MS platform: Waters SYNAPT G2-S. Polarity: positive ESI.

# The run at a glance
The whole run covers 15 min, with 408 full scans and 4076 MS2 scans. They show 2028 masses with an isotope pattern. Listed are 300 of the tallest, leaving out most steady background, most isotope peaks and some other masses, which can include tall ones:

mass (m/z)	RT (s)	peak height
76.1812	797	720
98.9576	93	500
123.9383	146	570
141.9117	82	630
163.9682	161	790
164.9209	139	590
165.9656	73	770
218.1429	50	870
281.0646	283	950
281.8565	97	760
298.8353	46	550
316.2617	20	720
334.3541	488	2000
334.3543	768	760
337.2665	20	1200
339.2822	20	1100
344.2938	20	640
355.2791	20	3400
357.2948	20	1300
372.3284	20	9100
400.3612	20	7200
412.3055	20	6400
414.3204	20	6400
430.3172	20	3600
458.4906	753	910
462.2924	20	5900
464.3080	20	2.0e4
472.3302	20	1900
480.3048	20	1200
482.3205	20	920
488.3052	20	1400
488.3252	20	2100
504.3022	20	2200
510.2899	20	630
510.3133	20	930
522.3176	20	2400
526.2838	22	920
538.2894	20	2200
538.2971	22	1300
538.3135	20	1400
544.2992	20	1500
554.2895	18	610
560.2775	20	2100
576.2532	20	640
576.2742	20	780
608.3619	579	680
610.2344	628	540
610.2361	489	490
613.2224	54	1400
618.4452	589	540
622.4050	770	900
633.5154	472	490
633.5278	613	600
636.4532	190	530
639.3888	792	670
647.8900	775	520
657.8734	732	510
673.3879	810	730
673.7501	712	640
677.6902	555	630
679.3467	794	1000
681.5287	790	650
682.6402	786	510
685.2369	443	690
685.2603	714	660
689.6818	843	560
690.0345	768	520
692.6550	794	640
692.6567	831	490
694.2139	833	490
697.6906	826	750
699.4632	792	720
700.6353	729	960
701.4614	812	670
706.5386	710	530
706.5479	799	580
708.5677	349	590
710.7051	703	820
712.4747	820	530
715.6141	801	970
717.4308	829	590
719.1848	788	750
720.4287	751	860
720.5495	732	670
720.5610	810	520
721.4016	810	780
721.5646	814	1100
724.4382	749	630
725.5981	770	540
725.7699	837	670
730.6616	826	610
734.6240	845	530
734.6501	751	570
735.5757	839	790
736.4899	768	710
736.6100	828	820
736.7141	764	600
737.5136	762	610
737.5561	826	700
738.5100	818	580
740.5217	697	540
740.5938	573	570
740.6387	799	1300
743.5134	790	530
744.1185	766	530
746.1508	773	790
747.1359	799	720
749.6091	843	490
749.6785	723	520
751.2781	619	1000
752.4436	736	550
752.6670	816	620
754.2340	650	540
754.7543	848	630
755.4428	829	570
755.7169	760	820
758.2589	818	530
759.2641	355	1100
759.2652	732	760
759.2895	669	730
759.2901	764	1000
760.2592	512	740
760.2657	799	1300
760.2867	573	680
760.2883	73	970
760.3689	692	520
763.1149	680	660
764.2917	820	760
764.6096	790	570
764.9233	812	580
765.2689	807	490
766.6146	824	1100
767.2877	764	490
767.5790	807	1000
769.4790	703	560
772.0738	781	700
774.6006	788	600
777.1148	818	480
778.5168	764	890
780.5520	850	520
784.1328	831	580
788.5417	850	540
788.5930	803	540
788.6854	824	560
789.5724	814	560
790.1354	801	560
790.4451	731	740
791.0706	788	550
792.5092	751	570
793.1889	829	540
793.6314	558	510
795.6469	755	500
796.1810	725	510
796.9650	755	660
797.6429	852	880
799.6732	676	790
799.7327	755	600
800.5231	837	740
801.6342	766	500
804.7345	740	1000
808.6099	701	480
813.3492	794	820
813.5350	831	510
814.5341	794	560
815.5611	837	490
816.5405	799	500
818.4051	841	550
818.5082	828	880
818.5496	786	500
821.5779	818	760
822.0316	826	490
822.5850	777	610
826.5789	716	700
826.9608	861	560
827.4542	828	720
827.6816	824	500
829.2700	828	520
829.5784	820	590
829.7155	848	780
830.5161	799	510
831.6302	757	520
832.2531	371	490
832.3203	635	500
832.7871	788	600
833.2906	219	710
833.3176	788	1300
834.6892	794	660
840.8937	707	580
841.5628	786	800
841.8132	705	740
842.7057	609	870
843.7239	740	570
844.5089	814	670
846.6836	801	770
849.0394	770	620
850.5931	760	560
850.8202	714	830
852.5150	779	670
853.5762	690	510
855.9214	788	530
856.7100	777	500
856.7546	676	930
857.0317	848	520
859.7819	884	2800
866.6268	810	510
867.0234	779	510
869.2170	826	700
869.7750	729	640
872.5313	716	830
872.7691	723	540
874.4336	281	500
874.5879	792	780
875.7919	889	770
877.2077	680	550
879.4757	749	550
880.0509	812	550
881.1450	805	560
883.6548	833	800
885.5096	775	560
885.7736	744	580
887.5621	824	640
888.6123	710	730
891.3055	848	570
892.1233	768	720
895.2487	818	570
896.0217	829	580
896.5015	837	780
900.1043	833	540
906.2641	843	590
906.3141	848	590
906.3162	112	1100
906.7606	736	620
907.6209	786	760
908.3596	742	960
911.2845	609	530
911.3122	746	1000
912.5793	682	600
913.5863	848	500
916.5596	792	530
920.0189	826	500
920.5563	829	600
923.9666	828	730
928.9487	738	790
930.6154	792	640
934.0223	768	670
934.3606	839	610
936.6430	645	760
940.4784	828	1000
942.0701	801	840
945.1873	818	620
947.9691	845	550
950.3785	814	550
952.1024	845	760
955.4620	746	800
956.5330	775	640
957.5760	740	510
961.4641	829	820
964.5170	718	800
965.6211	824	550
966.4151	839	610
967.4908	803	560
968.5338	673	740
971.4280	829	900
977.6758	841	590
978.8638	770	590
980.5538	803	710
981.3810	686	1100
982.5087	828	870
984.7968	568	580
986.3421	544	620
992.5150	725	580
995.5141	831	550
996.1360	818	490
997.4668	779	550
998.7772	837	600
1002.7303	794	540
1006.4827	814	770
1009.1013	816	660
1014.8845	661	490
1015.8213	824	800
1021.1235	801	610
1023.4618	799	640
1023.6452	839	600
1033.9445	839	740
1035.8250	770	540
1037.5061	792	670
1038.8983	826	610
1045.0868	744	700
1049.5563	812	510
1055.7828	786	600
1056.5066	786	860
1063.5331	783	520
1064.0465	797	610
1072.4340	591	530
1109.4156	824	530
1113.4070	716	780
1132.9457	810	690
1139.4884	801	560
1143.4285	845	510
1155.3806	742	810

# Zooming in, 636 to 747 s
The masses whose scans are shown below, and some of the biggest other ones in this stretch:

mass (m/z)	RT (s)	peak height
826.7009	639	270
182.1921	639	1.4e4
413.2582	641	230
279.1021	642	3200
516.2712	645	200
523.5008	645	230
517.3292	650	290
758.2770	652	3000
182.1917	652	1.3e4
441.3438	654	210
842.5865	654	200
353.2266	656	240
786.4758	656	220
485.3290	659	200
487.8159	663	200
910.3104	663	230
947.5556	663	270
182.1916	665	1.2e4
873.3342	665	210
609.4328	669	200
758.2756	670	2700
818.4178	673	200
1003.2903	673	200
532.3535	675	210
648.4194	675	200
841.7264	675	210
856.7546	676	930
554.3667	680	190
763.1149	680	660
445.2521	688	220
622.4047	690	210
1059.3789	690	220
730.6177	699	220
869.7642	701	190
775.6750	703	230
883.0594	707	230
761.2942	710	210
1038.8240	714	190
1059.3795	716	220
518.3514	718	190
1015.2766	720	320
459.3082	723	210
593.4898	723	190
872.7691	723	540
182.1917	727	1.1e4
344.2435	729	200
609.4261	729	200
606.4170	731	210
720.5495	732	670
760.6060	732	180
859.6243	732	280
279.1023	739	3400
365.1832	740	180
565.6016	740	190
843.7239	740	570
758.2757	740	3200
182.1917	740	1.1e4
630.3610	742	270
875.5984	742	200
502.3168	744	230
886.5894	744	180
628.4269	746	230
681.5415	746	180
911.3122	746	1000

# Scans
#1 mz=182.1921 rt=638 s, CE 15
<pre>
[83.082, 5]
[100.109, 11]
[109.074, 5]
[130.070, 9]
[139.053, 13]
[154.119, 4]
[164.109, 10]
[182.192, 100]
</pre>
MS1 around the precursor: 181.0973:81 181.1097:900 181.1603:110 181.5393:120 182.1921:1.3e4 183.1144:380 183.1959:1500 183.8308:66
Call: Tentative composition C12H24N+. This scan alone may not settle the call.

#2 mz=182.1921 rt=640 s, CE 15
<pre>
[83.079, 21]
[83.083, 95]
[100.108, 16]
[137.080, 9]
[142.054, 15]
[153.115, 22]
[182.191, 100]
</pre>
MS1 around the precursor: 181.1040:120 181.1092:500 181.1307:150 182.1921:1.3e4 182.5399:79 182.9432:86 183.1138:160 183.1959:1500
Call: Tentative composition C12H24N+. This scan alone may not settle the call. Much of the strong signal is not assigned to this ion.

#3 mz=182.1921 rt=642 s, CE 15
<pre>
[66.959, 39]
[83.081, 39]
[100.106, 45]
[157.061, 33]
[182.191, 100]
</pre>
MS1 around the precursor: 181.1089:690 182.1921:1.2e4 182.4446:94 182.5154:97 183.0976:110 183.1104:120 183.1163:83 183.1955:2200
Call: Tentative composition C12H24N+. This scan alone may not settle the call. Much of the strong signal is not assigned to this ion.

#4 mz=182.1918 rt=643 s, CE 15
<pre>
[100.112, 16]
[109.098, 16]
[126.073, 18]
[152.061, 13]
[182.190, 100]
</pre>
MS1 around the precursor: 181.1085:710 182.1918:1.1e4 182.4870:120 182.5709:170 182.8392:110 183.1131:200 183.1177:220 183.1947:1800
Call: Tentative composition C12H24N+. This scan alone may not settle the call.

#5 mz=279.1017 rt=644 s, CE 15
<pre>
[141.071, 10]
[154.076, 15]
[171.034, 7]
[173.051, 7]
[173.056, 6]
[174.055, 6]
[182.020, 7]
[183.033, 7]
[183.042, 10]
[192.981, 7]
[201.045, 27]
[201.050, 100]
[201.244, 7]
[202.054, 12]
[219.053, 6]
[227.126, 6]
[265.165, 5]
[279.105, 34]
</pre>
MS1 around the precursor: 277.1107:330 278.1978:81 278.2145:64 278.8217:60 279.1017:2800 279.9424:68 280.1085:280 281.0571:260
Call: Tentative composition C18H15O3+. This spectrum alone may not be enough to confirm it. Much of the strong signal is not assigned to this ion.

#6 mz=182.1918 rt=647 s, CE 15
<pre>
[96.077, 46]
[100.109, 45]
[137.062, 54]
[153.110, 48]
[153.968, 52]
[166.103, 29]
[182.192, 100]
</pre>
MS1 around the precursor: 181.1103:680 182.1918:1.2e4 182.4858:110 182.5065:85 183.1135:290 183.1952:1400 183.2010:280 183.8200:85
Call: Tentative composition C12H24N+. This scan alone may not settle the call. Much of the strong signal is not assigned to this ion.

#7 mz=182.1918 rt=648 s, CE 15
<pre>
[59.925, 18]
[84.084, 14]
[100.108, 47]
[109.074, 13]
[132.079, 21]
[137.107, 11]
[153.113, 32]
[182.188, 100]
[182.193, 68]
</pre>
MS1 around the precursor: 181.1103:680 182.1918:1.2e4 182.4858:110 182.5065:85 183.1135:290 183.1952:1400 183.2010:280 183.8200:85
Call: Tentative composition C12H24N+. This scan alone may not settle the call.

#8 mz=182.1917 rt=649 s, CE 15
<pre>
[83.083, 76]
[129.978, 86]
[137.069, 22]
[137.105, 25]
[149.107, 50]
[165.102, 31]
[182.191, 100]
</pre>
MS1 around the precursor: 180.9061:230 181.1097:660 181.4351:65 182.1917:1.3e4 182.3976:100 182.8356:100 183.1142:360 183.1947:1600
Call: Tentative composition C12H24N+. Much of the strong signal is not assigned to this ion.

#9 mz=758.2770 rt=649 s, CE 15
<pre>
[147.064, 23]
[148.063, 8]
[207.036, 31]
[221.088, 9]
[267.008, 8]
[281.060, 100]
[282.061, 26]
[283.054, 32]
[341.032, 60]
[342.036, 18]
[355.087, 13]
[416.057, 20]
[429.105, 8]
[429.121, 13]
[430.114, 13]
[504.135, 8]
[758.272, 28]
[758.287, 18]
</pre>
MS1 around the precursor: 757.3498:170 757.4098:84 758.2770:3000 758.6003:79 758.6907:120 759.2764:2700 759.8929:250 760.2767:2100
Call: Ranked ion formulas (unconfirmed): C41H44NO13+, score 0.11.

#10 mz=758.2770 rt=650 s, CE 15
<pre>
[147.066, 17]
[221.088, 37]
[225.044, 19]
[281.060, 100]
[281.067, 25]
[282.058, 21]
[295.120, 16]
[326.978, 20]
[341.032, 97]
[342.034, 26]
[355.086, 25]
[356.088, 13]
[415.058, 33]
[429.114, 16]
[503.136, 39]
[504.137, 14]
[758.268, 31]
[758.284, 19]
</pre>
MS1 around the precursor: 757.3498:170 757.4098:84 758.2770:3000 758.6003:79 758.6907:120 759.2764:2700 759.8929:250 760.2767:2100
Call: Ranked ion formulas (unconfirmed): C41H44NO13+, score 0.10.

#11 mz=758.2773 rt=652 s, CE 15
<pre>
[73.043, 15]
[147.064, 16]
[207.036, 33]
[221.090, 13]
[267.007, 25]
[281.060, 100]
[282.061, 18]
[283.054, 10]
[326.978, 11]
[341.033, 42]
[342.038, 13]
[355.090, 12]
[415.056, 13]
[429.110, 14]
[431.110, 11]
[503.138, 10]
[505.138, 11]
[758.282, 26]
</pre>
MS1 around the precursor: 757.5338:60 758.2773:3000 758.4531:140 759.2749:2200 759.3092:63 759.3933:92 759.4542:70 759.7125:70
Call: Ranked ion formulas (unconfirmed): C41H44NO13+, score 0.12.

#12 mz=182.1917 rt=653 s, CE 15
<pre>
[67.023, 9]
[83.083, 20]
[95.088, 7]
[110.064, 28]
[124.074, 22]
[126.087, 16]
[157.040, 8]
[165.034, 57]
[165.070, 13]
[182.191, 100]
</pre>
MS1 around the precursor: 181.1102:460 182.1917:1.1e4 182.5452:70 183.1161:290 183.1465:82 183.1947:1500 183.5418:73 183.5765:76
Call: Tentative composition C12H24N+. This scan alone may not settle the call. Much of the strong signal is not assigned to this ion.

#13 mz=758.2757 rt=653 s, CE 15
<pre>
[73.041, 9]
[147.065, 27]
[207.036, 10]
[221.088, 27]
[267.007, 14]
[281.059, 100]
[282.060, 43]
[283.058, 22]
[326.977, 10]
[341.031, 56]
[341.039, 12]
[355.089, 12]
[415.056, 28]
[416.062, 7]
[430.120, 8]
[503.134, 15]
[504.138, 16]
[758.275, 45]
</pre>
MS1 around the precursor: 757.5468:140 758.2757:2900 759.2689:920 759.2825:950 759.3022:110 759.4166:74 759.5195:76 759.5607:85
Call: Ranked ion formulas (unconfirmed): C30H48NO21+, score 0.19.

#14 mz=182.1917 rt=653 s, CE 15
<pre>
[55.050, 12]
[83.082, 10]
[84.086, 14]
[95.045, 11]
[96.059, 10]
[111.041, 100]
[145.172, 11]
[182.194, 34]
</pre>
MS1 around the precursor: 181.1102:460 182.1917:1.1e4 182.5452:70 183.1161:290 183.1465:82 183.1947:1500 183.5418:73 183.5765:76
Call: Tentative composition C12H24N+. This scan alone may not settle the call. Much of the strong signal is not assigned to this ion.

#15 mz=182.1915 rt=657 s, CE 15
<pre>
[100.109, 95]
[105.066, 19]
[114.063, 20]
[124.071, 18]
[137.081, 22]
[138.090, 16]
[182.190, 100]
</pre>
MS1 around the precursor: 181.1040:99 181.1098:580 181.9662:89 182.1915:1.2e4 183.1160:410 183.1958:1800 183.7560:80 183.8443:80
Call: Tentative composition C12H24N+. This scan alone may not settle the call. Much of the strong signal is not assigned to this ion.

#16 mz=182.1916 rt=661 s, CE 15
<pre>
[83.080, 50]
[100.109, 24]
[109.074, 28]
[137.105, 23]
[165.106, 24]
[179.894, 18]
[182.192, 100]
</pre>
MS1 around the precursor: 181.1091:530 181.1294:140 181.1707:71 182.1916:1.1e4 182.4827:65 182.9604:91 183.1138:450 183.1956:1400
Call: Tentative composition C12H24N+. This scan alone may not settle the call. Much of the strong signal is not assigned to this ion.

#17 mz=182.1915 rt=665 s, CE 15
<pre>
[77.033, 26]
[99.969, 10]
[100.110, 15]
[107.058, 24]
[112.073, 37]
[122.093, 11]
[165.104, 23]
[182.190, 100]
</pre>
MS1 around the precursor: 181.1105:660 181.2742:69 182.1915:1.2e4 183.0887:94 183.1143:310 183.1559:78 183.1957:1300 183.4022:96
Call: Tentative composition C12H24N+. This scan alone may not settle the call.

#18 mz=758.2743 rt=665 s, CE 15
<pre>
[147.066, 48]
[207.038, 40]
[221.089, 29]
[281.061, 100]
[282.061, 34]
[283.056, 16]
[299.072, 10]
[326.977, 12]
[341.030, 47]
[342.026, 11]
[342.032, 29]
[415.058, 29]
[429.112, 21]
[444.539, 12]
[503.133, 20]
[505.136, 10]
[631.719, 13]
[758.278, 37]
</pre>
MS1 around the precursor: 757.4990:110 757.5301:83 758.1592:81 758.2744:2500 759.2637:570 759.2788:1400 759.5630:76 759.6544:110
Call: Ranked ion formulas (unconfirmed): C30H48NO21+, score 0.16.

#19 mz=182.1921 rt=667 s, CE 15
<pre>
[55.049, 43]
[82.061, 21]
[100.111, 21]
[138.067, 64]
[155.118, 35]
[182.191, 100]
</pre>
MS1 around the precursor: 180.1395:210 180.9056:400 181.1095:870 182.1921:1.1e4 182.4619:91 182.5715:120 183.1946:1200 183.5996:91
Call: Tentative composition C12H24N+. This scan alone may not settle the call. Much of the strong signal is not assigned to this ion.

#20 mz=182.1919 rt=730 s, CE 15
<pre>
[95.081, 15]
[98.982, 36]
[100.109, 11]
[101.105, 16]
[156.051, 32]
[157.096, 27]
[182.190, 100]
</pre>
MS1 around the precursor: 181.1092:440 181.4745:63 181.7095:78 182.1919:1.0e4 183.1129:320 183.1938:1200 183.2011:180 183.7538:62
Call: Tentative composition C12H24N+. This scan alone may not settle the call. Much of the strong signal is not assigned to this ion.

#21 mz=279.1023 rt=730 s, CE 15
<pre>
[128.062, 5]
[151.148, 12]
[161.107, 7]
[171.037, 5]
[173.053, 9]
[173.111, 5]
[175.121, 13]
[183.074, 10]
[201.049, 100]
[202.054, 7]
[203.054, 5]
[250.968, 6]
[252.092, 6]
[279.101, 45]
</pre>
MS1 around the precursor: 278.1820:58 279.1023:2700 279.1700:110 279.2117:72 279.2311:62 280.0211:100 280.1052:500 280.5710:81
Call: Low-mass fragments fit 173.053 C6H9N2O4+, 171.037 C6H7N2O4+.

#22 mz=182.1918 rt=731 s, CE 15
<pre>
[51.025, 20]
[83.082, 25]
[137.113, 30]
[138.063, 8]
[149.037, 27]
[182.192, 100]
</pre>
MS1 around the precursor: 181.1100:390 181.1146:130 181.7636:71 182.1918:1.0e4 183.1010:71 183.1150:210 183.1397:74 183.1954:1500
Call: Tentative composition C12H24N+. This scan alone may not settle the call. Much of the strong signal is not assigned to this ion.

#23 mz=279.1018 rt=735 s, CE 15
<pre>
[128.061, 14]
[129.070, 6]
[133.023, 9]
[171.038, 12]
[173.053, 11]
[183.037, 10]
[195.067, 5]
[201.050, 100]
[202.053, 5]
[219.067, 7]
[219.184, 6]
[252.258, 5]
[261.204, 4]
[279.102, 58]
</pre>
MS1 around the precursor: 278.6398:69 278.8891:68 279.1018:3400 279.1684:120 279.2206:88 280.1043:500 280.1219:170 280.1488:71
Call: Low-mass fragments fit 173.053 C6H9N2O4+, 171.038 C6H7N2O4+.

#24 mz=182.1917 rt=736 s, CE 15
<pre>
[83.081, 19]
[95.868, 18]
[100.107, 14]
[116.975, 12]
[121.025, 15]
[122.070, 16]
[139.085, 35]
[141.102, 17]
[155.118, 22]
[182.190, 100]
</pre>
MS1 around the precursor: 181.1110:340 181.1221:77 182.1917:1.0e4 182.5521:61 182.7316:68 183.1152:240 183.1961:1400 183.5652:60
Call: Tentative composition C12H24N+. Much of the strong signal is not assigned to this ion.

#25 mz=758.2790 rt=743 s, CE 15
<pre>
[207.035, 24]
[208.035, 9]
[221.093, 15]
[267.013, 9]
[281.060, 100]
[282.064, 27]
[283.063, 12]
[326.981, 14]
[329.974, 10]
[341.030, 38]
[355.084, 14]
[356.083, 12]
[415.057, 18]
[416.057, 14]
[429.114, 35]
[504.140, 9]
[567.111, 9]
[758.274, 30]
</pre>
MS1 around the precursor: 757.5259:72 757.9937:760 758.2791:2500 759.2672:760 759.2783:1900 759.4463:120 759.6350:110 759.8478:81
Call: Ranked ion formulas (unconfirmed): C41H44NO13+, score 0.14; C34H48NO18+, score 0.08.

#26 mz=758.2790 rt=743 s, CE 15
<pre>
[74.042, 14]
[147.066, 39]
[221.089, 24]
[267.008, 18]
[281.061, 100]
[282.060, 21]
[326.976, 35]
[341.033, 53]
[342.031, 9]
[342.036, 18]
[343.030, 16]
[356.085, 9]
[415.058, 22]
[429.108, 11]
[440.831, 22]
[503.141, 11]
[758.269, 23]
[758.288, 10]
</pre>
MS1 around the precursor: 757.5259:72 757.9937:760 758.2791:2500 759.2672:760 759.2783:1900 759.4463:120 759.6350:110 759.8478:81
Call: Ranked ion formulas (unconfirmed): C41H44NO13+, score 0.09.

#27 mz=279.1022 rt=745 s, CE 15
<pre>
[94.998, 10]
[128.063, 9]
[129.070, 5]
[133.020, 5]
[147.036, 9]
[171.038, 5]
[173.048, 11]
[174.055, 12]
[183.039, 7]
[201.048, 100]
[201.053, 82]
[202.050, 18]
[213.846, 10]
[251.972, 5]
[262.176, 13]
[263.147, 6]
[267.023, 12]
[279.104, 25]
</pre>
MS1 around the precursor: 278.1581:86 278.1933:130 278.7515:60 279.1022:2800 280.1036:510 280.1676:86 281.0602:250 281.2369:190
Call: Losses from the precursor: C6H6 to 201.053. Low-mass fragments fit 171.038 C6H7N2O4+.

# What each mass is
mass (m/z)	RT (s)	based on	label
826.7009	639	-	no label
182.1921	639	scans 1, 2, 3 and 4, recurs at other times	tentatively C12H24N+ (perhaps background, or a peak's tail)
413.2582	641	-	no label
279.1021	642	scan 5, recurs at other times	tentatively C18H15O3+ (the spectrum may be mixed) (perhaps background, or a peak's tail)
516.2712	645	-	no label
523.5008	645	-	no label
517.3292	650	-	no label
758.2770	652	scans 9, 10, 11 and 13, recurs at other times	no label (perhaps background, or a peak's tail)
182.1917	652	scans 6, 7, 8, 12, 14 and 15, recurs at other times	tentatively C12H24N+ (the spectrum may be mixed) (perhaps background, or a peak's tail)
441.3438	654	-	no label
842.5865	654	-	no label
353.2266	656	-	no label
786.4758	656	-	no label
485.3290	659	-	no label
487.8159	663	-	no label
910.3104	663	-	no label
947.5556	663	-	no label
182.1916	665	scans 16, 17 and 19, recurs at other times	tentatively C12H24N+ (the spectrum may be mixed) (perhaps background, or a peak's tail)
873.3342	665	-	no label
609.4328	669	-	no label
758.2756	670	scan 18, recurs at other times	no label (perhaps background, or a peak's tail)
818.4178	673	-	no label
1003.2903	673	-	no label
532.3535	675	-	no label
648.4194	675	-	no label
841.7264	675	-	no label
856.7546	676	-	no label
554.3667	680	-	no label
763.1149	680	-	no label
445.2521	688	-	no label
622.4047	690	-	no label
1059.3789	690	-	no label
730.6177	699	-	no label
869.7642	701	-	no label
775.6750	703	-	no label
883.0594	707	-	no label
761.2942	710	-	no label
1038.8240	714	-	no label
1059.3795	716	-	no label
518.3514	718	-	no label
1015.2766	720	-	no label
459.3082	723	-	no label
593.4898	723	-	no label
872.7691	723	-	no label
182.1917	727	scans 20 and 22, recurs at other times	tentatively C12H24N+ (the spectrum may be mixed) (perhaps background, or a peak's tail)
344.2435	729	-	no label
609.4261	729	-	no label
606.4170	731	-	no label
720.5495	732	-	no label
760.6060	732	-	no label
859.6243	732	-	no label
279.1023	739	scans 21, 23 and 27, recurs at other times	no label (perhaps background, or a peak's tail)
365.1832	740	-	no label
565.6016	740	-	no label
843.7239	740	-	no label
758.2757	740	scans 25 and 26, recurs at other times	no label (perhaps background, or a peak's tail)
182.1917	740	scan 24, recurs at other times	tentatively C12H24N+ (the spectrum may be mixed) (perhaps background, or a peak's tail)
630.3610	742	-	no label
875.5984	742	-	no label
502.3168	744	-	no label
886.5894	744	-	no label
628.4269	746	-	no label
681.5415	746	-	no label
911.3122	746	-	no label